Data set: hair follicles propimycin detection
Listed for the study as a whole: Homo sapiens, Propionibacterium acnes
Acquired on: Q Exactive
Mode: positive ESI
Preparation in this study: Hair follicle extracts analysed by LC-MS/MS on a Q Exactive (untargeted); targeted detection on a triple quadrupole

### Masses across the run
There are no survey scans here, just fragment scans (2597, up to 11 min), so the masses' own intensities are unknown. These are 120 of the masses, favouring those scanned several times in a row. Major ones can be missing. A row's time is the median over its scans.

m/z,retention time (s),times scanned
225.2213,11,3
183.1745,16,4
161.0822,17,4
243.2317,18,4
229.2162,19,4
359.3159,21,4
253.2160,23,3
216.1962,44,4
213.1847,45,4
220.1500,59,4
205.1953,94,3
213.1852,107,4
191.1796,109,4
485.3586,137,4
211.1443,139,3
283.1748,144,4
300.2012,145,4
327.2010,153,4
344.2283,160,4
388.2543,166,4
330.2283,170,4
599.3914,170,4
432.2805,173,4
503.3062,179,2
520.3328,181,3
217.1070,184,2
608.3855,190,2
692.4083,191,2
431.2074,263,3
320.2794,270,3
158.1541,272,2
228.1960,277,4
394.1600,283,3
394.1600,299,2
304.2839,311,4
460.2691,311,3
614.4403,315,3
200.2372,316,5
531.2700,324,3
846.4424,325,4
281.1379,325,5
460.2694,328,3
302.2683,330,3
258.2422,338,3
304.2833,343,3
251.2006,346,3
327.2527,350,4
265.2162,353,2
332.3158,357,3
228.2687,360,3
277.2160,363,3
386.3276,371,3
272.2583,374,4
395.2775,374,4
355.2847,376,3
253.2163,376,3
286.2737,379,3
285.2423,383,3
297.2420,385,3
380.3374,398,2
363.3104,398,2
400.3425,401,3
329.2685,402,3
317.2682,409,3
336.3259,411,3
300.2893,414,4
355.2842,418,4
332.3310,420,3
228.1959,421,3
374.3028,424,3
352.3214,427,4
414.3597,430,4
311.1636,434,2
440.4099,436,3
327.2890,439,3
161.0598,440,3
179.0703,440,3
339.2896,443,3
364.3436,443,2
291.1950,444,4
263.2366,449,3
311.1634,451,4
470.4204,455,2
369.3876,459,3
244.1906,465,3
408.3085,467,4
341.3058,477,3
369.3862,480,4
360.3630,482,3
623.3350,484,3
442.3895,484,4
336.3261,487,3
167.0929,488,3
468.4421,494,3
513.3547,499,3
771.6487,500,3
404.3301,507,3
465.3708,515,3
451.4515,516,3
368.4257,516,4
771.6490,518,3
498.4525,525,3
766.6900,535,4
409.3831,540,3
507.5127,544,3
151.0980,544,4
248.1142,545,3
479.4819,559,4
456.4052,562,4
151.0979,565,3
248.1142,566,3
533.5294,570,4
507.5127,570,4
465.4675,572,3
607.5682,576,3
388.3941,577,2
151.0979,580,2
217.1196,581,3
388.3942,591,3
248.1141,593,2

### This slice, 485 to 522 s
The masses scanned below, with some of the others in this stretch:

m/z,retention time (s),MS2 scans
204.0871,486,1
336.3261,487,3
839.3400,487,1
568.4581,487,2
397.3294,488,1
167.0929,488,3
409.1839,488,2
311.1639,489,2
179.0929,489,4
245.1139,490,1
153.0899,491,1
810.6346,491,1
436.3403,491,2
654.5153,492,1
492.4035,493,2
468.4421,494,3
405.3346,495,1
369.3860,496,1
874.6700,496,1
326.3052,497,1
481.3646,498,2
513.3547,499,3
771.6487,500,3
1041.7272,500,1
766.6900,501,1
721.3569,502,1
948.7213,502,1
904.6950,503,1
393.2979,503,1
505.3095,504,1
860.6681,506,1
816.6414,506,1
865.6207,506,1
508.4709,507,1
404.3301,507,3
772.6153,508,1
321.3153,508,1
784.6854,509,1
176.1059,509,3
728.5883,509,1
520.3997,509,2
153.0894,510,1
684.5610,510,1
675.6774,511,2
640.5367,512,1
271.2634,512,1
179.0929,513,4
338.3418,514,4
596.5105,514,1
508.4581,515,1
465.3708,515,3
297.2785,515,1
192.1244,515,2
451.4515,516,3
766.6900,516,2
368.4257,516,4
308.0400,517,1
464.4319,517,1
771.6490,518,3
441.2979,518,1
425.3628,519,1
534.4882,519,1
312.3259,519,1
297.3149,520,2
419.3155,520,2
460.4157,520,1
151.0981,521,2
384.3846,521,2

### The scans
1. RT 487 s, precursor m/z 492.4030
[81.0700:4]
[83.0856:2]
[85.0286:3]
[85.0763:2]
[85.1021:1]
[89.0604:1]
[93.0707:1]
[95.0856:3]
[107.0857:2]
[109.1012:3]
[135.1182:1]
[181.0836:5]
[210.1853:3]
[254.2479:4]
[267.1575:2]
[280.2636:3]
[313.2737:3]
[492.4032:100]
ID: Best ion formula, uncertain: C30H54NO4+. A better scan would help confirm this. Estimated probability 0.89.
Peak assignments: 492.4032: precursor | 313.2737: C19H37O3+ | 280.2636: C18H34NO+ | 267.1575: C15H23O4+ | 254.2479: C16H32NO+ | 210.1853: C13H24NO+ | 109.1012: C8H13+ | 107.0857: C8H11+ | 95.0856: C7H11+ | 93.0707: C7H9+ | 85.1021: C6H13+ | 85.0286: C4H5O2+ | 83.0856: C6H11+ | 81.0700: C6H9+

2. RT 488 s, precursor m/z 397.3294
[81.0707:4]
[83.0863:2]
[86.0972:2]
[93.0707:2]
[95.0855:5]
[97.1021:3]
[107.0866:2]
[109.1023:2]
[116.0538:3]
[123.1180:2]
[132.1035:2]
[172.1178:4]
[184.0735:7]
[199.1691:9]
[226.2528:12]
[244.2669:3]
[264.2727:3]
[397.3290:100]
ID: Possibly a dimer of the ion at 199.1691. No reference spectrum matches. No formula scored well. Low-mass fragments fit 97.1021 C7H13+, 95.0855 C7H11+, 93.0707 C7H9+, 86.0972 C5H12N+, 83.0863 C6H11+, 81.0707 C6H9+.

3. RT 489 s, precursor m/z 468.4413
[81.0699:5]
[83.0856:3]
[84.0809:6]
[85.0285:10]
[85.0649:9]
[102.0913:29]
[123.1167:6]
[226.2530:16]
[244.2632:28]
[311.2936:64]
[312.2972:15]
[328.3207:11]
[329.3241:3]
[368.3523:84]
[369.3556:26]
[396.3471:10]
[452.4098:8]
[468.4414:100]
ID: Best ion formula, uncertain: C29H58NO3+. Estimated probability 0.78.
Peak assignments: 468.4414: precursor | 452.4098: C28H54NO3+ loss of CH4 | 396.3471: C24H46NO3+ loss of C5H12 | 368.3523: C23H46NO2+ | 328.3207: C20H42NO2+ | 311.2936: C20H39O2+ | 244.2632: C15H34NO+ | 226.2530: C15H32N+ | 102.0913: C5H12NO+ | 85.0649: C5H9O+ | 85.0285: C4H5O2+ | 84.0809: C5H10N+ | 83.0856: C6H11+ | 81.0699: C6H9+

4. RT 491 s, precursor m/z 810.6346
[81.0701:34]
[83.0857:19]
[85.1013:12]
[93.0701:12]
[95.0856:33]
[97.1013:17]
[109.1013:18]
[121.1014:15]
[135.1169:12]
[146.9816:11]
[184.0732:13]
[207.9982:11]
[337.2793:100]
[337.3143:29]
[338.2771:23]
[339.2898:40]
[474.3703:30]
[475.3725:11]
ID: Composition C47H89NO7P+; not identified further. Estimated probability 0.92.
Peak assignments: 474.3703: C26H53NO4P+ | 339.2898: C21H39O3+ | 184.0732: C5H15NO4P+ | 109.1013: C8H13+ | 97.1013: C7H13+ | 95.0856: C7H11+ | 93.0701: C7H9+ | 85.1013: C6H13+ | 83.0857: C6H11+ | 81.0701: C6H9+

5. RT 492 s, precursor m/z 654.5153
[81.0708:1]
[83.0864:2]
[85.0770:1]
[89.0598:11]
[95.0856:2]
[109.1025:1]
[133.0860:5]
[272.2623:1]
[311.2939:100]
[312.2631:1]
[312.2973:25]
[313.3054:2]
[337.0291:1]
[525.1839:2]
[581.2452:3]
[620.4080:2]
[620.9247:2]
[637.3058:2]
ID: Likely CCCCCCCCCCCCCCCCCC(=O)OCCOCCOCCOCCOCCOCCOCCOCCO or a close isomer (C34H68O10, [M+NH4]+). Estimated probability 0.73.
Peak assignments: 311.2939: C20H39O2+

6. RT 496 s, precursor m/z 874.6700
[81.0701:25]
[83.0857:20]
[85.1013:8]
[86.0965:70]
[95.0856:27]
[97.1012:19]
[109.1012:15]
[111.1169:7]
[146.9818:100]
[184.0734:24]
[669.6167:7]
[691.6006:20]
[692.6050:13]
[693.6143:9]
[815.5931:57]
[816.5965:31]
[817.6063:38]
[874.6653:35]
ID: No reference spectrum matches. No formula scored well. Neutral losses: C3H9N to 815.5931. Low-mass fragments fit 111.1169 C8H15+, 109.1012 C8H13+, 97.1012 C7H13+, 95.0856 C7H11+, 86.0965 C5H12N+, 85.1013 C6H13+, 83.0857 C6H11+, 81.0701 C6H9+.

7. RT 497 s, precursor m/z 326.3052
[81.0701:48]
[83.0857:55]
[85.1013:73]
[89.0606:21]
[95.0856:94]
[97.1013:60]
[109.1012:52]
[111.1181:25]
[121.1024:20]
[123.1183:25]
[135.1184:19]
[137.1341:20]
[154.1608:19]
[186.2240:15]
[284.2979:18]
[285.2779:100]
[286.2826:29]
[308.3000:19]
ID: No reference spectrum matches. Tentative formulas, best first: C20H40NO2+ 0.78. If right, neutral C20H39NO2, [M+H]+. If C20H40NO2+: peaks explained: 285.2779 C18H37O2+, 109.1012 C8H13+, 97.1013 C7H13+, 95.0856 C7H11+, 85.1013 C6H13+, 83.0857 C6H11+, 81.0701 C6H9+.

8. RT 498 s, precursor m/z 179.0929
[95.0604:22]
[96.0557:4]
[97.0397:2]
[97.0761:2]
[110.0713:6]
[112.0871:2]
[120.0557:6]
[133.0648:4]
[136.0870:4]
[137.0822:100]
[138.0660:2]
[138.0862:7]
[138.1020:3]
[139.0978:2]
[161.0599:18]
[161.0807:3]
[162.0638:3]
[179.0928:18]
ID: Ion C8H11N4O+, likely [M+H]+ of C8H10N4O; structure open. Estimated probability 0.81.
Peak assignments: 179.0928: precursor | 137.0822: C6H9N4+ loss of C2H2O | 120.0557: C6H6N3+ loss of C2H5NO | 110.0713: C5H8N3+ loss of C3H3NO | 96.0557: C4H6N3+ loss of C4H5NO | 95.0604: C5H7N2+ loss of C3H4N2O

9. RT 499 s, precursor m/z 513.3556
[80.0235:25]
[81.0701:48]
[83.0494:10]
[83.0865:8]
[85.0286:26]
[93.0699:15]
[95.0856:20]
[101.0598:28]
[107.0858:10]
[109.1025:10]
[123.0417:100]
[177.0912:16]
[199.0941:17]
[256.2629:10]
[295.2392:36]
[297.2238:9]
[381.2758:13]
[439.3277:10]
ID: Ion C30H50NaO5+, likely [M+Na]+ of C30H50O5; structure open. Estimated probability 0.73.
Peak assignments: 381.2758: C24H38NaO2+ | 199.0941: C8H16NaO4+ | 177.0912: C11H13O2+ | 123.0417: C5H8NaO2+ | 107.0858: C8H11+ | 101.0598: C5H9O2+ | 95.0856: C7H11+ | 93.0699: C7H9+ | 85.0286: C4H5O2+ | 83.0865: C6H11+ | 83.0494: C5H7O+ | 81.0701: C6H9+

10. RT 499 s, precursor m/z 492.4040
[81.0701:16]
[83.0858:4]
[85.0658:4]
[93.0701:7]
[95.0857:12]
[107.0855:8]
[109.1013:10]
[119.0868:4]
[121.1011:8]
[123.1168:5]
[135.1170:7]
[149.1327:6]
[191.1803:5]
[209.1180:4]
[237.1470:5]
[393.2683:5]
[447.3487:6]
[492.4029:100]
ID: Ion C30H54NO4+, likely [M+NH4]+ of C30H50O4; structure open. Estimated probability 0.78.
Structure candidates for C30H50O4 [M+NH4]+, most likely first: 0.34 eichlerianic acid, C=C(C)C1CCC2(C)C(CCC3C(C4(C)CCC(C(C)(C)O)O4)CCC32C)C1(C)CCC(=O)O | 0.05 CC(C)=CCCC(C)=CCCC(C)=CCCC=C(C)CC=CC1(C)CCC(C(C)(C)OO)OO1 | 0.05 C=C(C)C(=O)CCC(C)(O)C1CCC2(C)C1C(O)CC1C3(C)CCC(O)C(C)(C)C3CCC12C | 0.56 not listed
Peak assignments: 492.4029: precursor | 447.3487: C28H47O4+ loss of C2H7N | 209.1180: C12H17O3+ | 191.1803: C14H23+ | 149.1327: C11H17+ | 109.1013: C8H13+ | 107.0855: C8H11+ | 95.0857: C7H11+ | 93.0701: C7H9+ | 85.0658: C5H9O+ | 83.0858: C6H11+ | 81.0701: C6H9+

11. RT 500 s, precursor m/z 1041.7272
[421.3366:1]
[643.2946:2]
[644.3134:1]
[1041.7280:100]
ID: Best ion formula, uncertain: C52H106NaO18+. Another ion of the same compound would help confirm this.

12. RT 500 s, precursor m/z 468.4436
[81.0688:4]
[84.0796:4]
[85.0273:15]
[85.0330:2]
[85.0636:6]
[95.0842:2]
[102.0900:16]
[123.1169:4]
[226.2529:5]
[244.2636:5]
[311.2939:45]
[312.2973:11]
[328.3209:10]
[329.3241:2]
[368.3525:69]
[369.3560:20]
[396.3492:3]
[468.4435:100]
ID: Tentatively CCCCCCCCCCCCCCCCCC(=O)OCCN1C(C)(C)CC(O)CC1(C)C or a related isomer (C29H57NO3, [M+H]+). Estimated probability 0.60. Likely class: Fatty Acyls.
Peak assignments: 468.4435: precursor | 368.3525: C23H46NO2+ | 328.3209: C20H42NO2+ | 311.2939: C20H39O2+ | 244.2636: C15H34NO+ | 226.2529: C15H32N+

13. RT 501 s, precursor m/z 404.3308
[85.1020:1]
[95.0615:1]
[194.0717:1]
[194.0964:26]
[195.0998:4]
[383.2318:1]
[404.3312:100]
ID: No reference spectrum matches. Tentative formulas, best first: C29H42N+ 0.65. If right, neutral C29H41N, [M+H]+.

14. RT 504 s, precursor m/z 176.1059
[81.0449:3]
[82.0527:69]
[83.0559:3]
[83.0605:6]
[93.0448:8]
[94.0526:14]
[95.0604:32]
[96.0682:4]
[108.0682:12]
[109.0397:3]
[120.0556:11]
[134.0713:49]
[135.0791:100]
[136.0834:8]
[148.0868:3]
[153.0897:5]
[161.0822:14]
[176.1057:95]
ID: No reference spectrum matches. No formula scored well.

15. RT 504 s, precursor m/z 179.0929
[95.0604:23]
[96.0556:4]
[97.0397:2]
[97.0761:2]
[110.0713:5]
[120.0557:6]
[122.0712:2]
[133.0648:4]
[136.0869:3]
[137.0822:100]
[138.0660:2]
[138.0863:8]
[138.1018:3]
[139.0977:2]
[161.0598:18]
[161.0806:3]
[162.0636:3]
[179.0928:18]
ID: Ion C8H11N4O+, likely [M+H]+ of C8H10N4O; structure open. Estimated probability 0.81.
Peak assignments: 179.0928: precursor | 137.0822: C6H9N4+ loss of C2H2O | 120.0557: C6H6N3+ loss of C2H5NO | 110.0713: C5H8N3+ loss of C3H3NO | 96.0556: C4H6N3+ loss of C4H5NO | 95.0604: C5H7N2+ loss of C3H4N2O

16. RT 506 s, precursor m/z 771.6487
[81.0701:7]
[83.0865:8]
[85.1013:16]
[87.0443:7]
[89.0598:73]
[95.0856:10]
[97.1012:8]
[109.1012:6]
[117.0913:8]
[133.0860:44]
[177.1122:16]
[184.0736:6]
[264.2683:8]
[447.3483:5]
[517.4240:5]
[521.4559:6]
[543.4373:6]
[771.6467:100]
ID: Best ion formula, uncertain: C47H88NaO6+. Estimated probability 0.63.
Peak assignments: 771.6467: precursor | 543.4373: C33H60NaO4+ | 447.3483: C28H47O4+ | 117.0913: C6H13O2+ | 109.1012: C8H13+ | 97.1012: C7H13+ | 95.0856: C7H11+ | 87.0443: C4H7O2+ | 85.1013: C6H13+ | 83.0865: C6H11+ | 81.0701: C6H9+

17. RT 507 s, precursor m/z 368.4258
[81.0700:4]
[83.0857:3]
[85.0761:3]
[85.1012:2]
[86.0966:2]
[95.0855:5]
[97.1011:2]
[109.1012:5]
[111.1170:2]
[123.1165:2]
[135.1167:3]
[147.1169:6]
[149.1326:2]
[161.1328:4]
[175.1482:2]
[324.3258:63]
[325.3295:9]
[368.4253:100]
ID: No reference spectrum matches. No formula scored well. Low-mass fragments fit 161.1328 C12H17+, 147.1169 C11H15+, 109.1012 C8H13+, 95.0855 C7H11+, 81.0700 C6H9+.

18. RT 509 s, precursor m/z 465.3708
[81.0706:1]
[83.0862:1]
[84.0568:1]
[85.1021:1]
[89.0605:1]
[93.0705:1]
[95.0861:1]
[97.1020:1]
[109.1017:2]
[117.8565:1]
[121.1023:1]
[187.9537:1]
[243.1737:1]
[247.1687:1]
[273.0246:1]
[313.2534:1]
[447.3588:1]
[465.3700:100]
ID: Ion C30H50NaO2+, likely [M+Na]+ of C30H50O2; structure open. Another ion of the same compound would help confirm this. Estimated probability 0.76.
Peak assignments: 465.3700: precursor | 447.3588: C30H48NaO+ loss of H2O | 313.2534: C22H33O+ | 247.1687: C16H23O2+ | 243.1737: C17H23O+ | 109.1017: C8H13+ | 97.1020: C7H13+ | 95.0861: C7H11+ | 93.0705: C7H9+ | 85.1021: C6H13+ | 83.0862: C6H11+ | 81.0706: C6H9+

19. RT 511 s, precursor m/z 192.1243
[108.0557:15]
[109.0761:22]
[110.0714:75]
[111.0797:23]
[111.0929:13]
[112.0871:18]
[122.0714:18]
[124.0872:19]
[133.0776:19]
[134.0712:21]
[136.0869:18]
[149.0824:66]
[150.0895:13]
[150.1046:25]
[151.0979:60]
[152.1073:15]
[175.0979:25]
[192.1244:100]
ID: Composition C9H14N5+; not identified further. Estimated probability 0.99.
Peak assignments: 192.1244: precursor | 175.0979: C9H11N4+ loss of NH3 | 151.0979: C7H11N4+ loss of C2H3N | 150.0895: C7H10N4+• | 149.0824: C7H9N4+ loss of C2H5N | 136.0869: C7H10N3+ loss of C2H4N2 | 134.0712: C7H8N3+ loss of C2H6N2 | 124.0872: C6H10N3+ loss of C3H4N2 | 122.0714: C6H8N3+ loss of C3H6N2 | 112.0871: C5H10N3+ loss of C4H4N2 | 110.0714: C5H8N3+ loss of C4H6N2 | 109.0761: C6H9N2+ loss of C3H5N3 | 108.0557: C5H6N3+ loss of C4H8N2

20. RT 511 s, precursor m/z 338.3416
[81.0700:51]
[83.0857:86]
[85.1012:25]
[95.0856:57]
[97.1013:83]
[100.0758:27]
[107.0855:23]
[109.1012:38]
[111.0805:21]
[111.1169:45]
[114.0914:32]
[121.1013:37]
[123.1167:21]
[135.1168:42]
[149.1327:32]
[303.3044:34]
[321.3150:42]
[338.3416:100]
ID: Composition C22H44NO+; not identified further. Estimated probability 1.00.
Peak assignments: 338.3416: precursor | 321.3150: C22H41O+ loss of NH3 | 303.3044: C22H39+ loss of H2O + NH3 | 149.1327: C11H17+ | 114.0914: C6H12NO+ | 111.1169: C8H15+ | 111.0805: C7H11O+ | 109.1012: C8H13+ | 107.0855: C8H11+ | 100.0758: C5H10NO+ | 97.1013: C7H13+ | 95.0856: C7H11+ | 85.1012: C6H13+ | 83.0857: C6H11+ | 81.0700: C6H9+

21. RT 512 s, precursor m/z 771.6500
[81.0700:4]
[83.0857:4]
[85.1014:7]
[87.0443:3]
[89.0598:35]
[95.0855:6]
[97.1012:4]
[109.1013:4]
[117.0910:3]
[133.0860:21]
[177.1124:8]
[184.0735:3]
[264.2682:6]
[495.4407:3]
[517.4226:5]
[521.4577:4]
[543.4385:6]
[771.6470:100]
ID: Best ion formula, uncertain: C47H88NaO6+. Estimated probability 0.63.
Peak assignments: 771.6470: precursor | 543.4385: C33H60NaO4+ | 521.4577: C33H61O4+ | 117.0910: C6H13O2+ | 109.1013: C8H13+ | 97.1012: C7H13+ | 95.0855: C7H11+ | 87.0443: C4H7O2+ | 85.1014: C6H13+ | 83.0857: C6H11+ | 81.0700: C6H9+

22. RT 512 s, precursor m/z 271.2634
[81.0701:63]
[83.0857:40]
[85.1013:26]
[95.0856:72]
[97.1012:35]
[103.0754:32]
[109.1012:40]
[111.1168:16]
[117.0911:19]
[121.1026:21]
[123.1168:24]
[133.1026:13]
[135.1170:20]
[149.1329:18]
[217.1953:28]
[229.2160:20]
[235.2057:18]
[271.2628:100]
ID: Ion C17H35O2+, likely [M+H]+ of C17H34O2; structure open. Estimated probability 0.95. Likely class: Fatty Acyls.
Peak assignments: 271.2628: precursor | 229.2160: C14H29O2+ loss of C3H6 | 149.1329: C11H17+ | 117.0911: C6H13O2+ | 111.1168: C8H15+ | 109.1012: C8H13+ | 103.0754: C5H11O2+ | 97.1012: C7H13+ | 95.0856: C7H11+ | 85.1013: C6H13+ | 83.0857: C6H11+ | 81.0701: C6H9+

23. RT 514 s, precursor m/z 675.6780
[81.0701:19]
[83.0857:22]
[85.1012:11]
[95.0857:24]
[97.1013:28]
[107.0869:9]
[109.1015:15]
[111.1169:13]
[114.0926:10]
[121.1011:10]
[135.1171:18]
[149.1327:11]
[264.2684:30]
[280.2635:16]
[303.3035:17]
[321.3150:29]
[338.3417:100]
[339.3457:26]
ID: Tentatively the lipid FA 22:1 amide (C22H43NO, [2M+H]+). Another ion of the same compound would help confirm this. Estimated probability 0.66.
Peak assignments: 338.3417: C22H44NO+ | 321.3150: C22H41O+ | 303.3035: C22H39+ | 280.2635: C18H34NO+ | 264.2684: C18H34N+ | 149.1327: C11H17+ | 111.1169: C8H15+ | 109.1015: C8H13+ | 97.1013: C7H13+ | 95.0857: C7H11+ | 85.1012: C6H13+ | 83.0857: C6H11+ | 81.0701: C6H9+

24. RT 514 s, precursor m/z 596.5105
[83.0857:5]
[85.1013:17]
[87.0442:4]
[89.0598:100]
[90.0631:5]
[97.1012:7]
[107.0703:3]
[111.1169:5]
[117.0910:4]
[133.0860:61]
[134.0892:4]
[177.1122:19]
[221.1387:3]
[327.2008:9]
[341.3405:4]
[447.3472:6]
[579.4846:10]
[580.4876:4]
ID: Ion C32H70NO8+, likely [M+NH4]+ of C32H66O8; structure open. Estimated probability 0.96.
Structure candidates for C32H66O8 [M+NH4]+, most likely first: 0.51 CCCCCCCCCCCCCCCCCCOCCOCCOCCOCCOCCOCCOCCO | 0.49 not listed
Peak assignments: 579.4846: C32H67O8+ loss of NH3 | 327.2008: C14H31O8+ | 117.0910: C6H13O2+ | 111.1169: C8H15+ | 97.1012: C7H13+ | 85.1013: C6H13+ | 83.0857: C6H11+

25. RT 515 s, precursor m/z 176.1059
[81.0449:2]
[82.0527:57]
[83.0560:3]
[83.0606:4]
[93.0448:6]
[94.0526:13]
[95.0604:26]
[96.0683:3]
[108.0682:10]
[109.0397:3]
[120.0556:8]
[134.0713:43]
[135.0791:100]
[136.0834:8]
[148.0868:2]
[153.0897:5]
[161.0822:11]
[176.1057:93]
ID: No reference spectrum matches. No formula scored well.

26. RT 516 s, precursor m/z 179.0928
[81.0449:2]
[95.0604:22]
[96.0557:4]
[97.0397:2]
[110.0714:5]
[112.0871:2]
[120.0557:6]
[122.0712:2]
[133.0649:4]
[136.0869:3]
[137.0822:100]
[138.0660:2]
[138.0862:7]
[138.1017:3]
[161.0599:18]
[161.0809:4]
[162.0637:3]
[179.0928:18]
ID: Ion C8H11N4O+, likely [M+H]+ of C8H10N4O; structure open. Estimated probability 0.81.
Peak assignments: 179.0928: precursor | 137.0822: C6H9N4+ loss of C2H2O | 120.0557: C6H6N3+ loss of C2H5NO | 110.0714: C5H8N3+ loss of C3H3NO | 96.0557: C4H6N3+ loss of C4H5NO | 95.0604: C5H7N2+ loss of C3H4N2O

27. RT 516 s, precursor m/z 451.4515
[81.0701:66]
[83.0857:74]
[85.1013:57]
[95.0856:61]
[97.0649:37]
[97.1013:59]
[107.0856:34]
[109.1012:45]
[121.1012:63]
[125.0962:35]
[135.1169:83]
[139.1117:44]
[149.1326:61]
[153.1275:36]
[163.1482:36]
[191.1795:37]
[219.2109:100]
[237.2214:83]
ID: Best ion formula, uncertain: C30H59O2+. Estimated probability 0.62.
Peak assignments: 237.2214: C16H29O+ | 219.2109: C16H27+ | 191.1795: C14H23+ | 163.1482: C12H19+ | 153.1275: C10H17O+ | 149.1326: C11H17+ | 139.1117: C9H15O+ | 125.0962: C8H13O+ | 109.1012: C8H13+ | 107.0856: C8H11+ | 97.1013: C7H13+ | 97.0649: C6H9O+ | 95.0856: C7H11+ | 85.1013: C6H13+ | 83.0857: C6H11+ | 81.0701: C6H9+

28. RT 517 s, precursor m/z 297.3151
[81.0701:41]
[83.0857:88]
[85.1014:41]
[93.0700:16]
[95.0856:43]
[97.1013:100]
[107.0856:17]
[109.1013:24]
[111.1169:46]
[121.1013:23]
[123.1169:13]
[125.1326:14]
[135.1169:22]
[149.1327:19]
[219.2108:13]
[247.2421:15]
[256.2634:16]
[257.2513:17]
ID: Best ion formula, uncertain: C20H41O+. Estimated probability 0.78.
Peak assignments: 125.1326: C9H17+ | 111.1169: C8H15+ | 109.1013: C8H13+ | 97.1013: C7H13+ | 95.0856: C7H11+ | 85.1014: C6H13+ | 83.0857: C6H11+ | 81.0701: C6H9+

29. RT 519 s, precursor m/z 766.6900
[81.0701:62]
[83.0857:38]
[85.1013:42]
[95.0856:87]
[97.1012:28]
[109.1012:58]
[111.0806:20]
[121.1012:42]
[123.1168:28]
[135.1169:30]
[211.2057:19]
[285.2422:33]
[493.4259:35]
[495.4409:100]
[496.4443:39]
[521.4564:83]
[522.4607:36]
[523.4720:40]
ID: [M+NH4]+ of TG 44:1, C47H88O6 (rule-based lipid annotation).
Peak assignments: 523.4720: C33H63O4+ | 521.4564: C33H61O4+ | 495.4409: C31H59O4+ | 493.4259: C31H57O4+ | 285.2422: C17H33O3+ | 211.2057: C14H27O+ | 111.0806: C7H11O+ | 109.1012: C8H13+ | 97.1012: C7H13+ | 95.0856: C7H11+ | 85.1013: C6H13+ | 83.0857: C6H11+ | 81.0701: C6H9+

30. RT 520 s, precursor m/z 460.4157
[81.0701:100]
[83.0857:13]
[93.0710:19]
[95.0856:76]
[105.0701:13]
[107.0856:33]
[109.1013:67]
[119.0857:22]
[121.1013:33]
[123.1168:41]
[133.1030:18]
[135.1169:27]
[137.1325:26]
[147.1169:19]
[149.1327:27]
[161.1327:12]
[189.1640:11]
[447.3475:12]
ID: Ion C30H54NO2+, likely [M+NH4]+ of C30H50O2; structure open. Estimated probability 0.94. Likely class: Prenol lipids.
Structure candidates for C30H50O2 [M+NH4]+, most likely first: 0.20 diepoxysqualene, CC(=CCCC=C(C)CCC=C(C)CCC1OC1(C)C)CCC=C(C)CCC1OC1(C)C | 0.03 CC(=CCCC=C(C)CCC1OC1(C)C)CCC=C(C)CCC=C(C)CCC1OC1(C)C | 0.77 not listed
Peak assignments: 189.1640: C14H21+ | 161.1327: C12H17+ | 149.1327: C11H17+ | 147.1169: C11H15+ | 137.1325: C10H17+ | 119.0857: C9H11+ | 109.1013: C8H13+ | 107.0856: C8H11+ | 105.0701: C8H9+ | 95.0856: C7H11+ | 83.0857: C6H11+ | 81.0701: C6H9+

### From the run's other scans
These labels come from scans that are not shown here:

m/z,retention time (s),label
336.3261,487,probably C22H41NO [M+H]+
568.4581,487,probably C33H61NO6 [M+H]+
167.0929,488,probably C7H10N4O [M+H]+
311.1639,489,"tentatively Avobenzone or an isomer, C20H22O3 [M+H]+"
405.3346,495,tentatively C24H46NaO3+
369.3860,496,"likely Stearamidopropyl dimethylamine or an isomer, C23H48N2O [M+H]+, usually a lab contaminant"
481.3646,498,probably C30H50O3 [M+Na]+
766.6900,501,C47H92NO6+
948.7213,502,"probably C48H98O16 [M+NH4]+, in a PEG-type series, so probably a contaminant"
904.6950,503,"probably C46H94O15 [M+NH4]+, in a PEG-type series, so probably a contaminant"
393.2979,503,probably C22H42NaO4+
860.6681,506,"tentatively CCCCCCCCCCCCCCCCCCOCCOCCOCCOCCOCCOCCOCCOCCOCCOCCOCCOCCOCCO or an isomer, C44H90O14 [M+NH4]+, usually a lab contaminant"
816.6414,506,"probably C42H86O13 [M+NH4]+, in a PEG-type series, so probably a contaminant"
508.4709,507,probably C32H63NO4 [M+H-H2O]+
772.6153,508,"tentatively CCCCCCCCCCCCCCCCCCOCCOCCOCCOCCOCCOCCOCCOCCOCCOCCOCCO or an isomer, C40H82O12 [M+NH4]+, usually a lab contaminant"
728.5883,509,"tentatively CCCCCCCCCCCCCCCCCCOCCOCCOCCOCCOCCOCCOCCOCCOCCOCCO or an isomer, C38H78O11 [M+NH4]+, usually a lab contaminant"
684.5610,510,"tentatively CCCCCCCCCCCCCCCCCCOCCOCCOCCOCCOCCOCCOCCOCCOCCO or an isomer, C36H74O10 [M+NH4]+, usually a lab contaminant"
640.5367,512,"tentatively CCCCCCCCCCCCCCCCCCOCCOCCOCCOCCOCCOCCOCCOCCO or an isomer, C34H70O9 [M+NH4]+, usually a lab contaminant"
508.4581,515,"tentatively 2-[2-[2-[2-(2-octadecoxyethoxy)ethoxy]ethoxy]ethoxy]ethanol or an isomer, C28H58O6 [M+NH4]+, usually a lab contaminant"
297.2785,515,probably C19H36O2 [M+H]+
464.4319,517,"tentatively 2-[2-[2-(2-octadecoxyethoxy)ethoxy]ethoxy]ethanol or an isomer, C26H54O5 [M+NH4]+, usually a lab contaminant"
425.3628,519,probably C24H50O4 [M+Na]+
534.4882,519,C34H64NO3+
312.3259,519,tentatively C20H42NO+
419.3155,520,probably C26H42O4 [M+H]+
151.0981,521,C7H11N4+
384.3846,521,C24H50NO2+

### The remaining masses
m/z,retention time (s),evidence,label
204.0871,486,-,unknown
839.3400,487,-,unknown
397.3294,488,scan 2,unknown
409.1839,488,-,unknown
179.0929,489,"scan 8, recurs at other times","probably C8H10N4O [M+H]+ (perhaps background, or a peak's tail)"
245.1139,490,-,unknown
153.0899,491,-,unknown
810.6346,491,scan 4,C47H89NO7P+
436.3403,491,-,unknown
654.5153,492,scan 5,"likely CCCCCCCCCCCCCCCCCC(=O)OCCOCCOCCOCCOCCOCCOCCOCCO or an isomer, C34H68O10 [M+NH4]+, usually a lab contaminant"
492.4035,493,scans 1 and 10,probably C30H50O4 [M+NH4]+
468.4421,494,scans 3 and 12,"tentatively CCCCCCCCCCCCCCCCCC(=O)OCCN1C(C)(C)CC(O)CC1(C)C or an isomer, C29H57NO3 [M+H]+, usually a lab contaminant"
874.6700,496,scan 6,unknown
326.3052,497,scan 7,unknown
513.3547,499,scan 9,probably C30H50O5 [M+Na]+
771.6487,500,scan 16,tentatively C47H88NaO6+
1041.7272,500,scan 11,tentatively C52H106NaO18+
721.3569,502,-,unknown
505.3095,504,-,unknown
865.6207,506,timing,"probably [M+Na]+ of the molecule that gives 860.6681 (C44H90O14), usually a lab contaminant"
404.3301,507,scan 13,unknown
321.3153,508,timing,"probably [M+H-NH3]+ of the molecule that gives 675.6774 (tentatively FA 22:1 amide), usually a lab contaminant"
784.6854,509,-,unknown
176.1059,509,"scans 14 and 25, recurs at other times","unknown (perhaps background, or a peak's tail)"
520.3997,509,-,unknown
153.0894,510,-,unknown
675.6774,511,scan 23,"tentatively FA 22:1 amide, C22H43NO [2M+H]+, usually a lab contaminant"
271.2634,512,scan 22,probably C17H34O2 [M+H]+
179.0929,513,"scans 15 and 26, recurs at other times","probably C8H10N4O [M+H]+ (perhaps background, or a peak's tail)"
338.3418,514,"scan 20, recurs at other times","C22H44NO+ (perhaps background, or a peak's tail)"
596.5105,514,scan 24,"probably C32H66O8 [M+NH4]+, in a PEG-type series, so probably a contaminant"
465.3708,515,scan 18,probably C30H50O2 [M+Na]+
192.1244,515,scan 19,C9H14N5+
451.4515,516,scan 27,tentatively C30H59O2+
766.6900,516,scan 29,"TG 44:1, C47H88O6 [M+NH4]+"
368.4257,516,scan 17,unknown
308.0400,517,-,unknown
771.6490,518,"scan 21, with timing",probably [M+Na]+ of the molecule that gives 766.6900 (TG 44:1)
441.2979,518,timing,probably [M+Na]+ of the molecule that gives 419.3155 (C26H42O4)
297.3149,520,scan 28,tentatively C20H41O+
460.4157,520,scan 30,probably C30H50O2 [M+NH4]+

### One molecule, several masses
- At 506 s, 2 masses probably come from one molecule, tentatively CCCCCCCCCCCCCCCCCCOCCOCCOCCOCCOCCOCCOCCOCCOCCOCCOCCOCCOCCO or an isomer (C44H90O14), usually a lab contaminant: 860.6681 [M+NH4]+ and 865.6207 [M+Na]+.
- At 511 s, 2 masses probably come from one molecule, tentatively FA 22:1 amide (C22H43NO), usually a lab contaminant: 675.6774 [2M+H]+ and 321.3153 [M+H-NH3]+.
- At 516 s, 2 masses probably come from one molecule, TG 44:1 (C47H88O6): 766.6900 [M+NH4]+ and 771.6490 [M+Na]+.
- At 520 s, 2 masses probably come from one molecule, C26H42O4: 419.3155 [M+H]+ and 441.2979 [M+Na]+.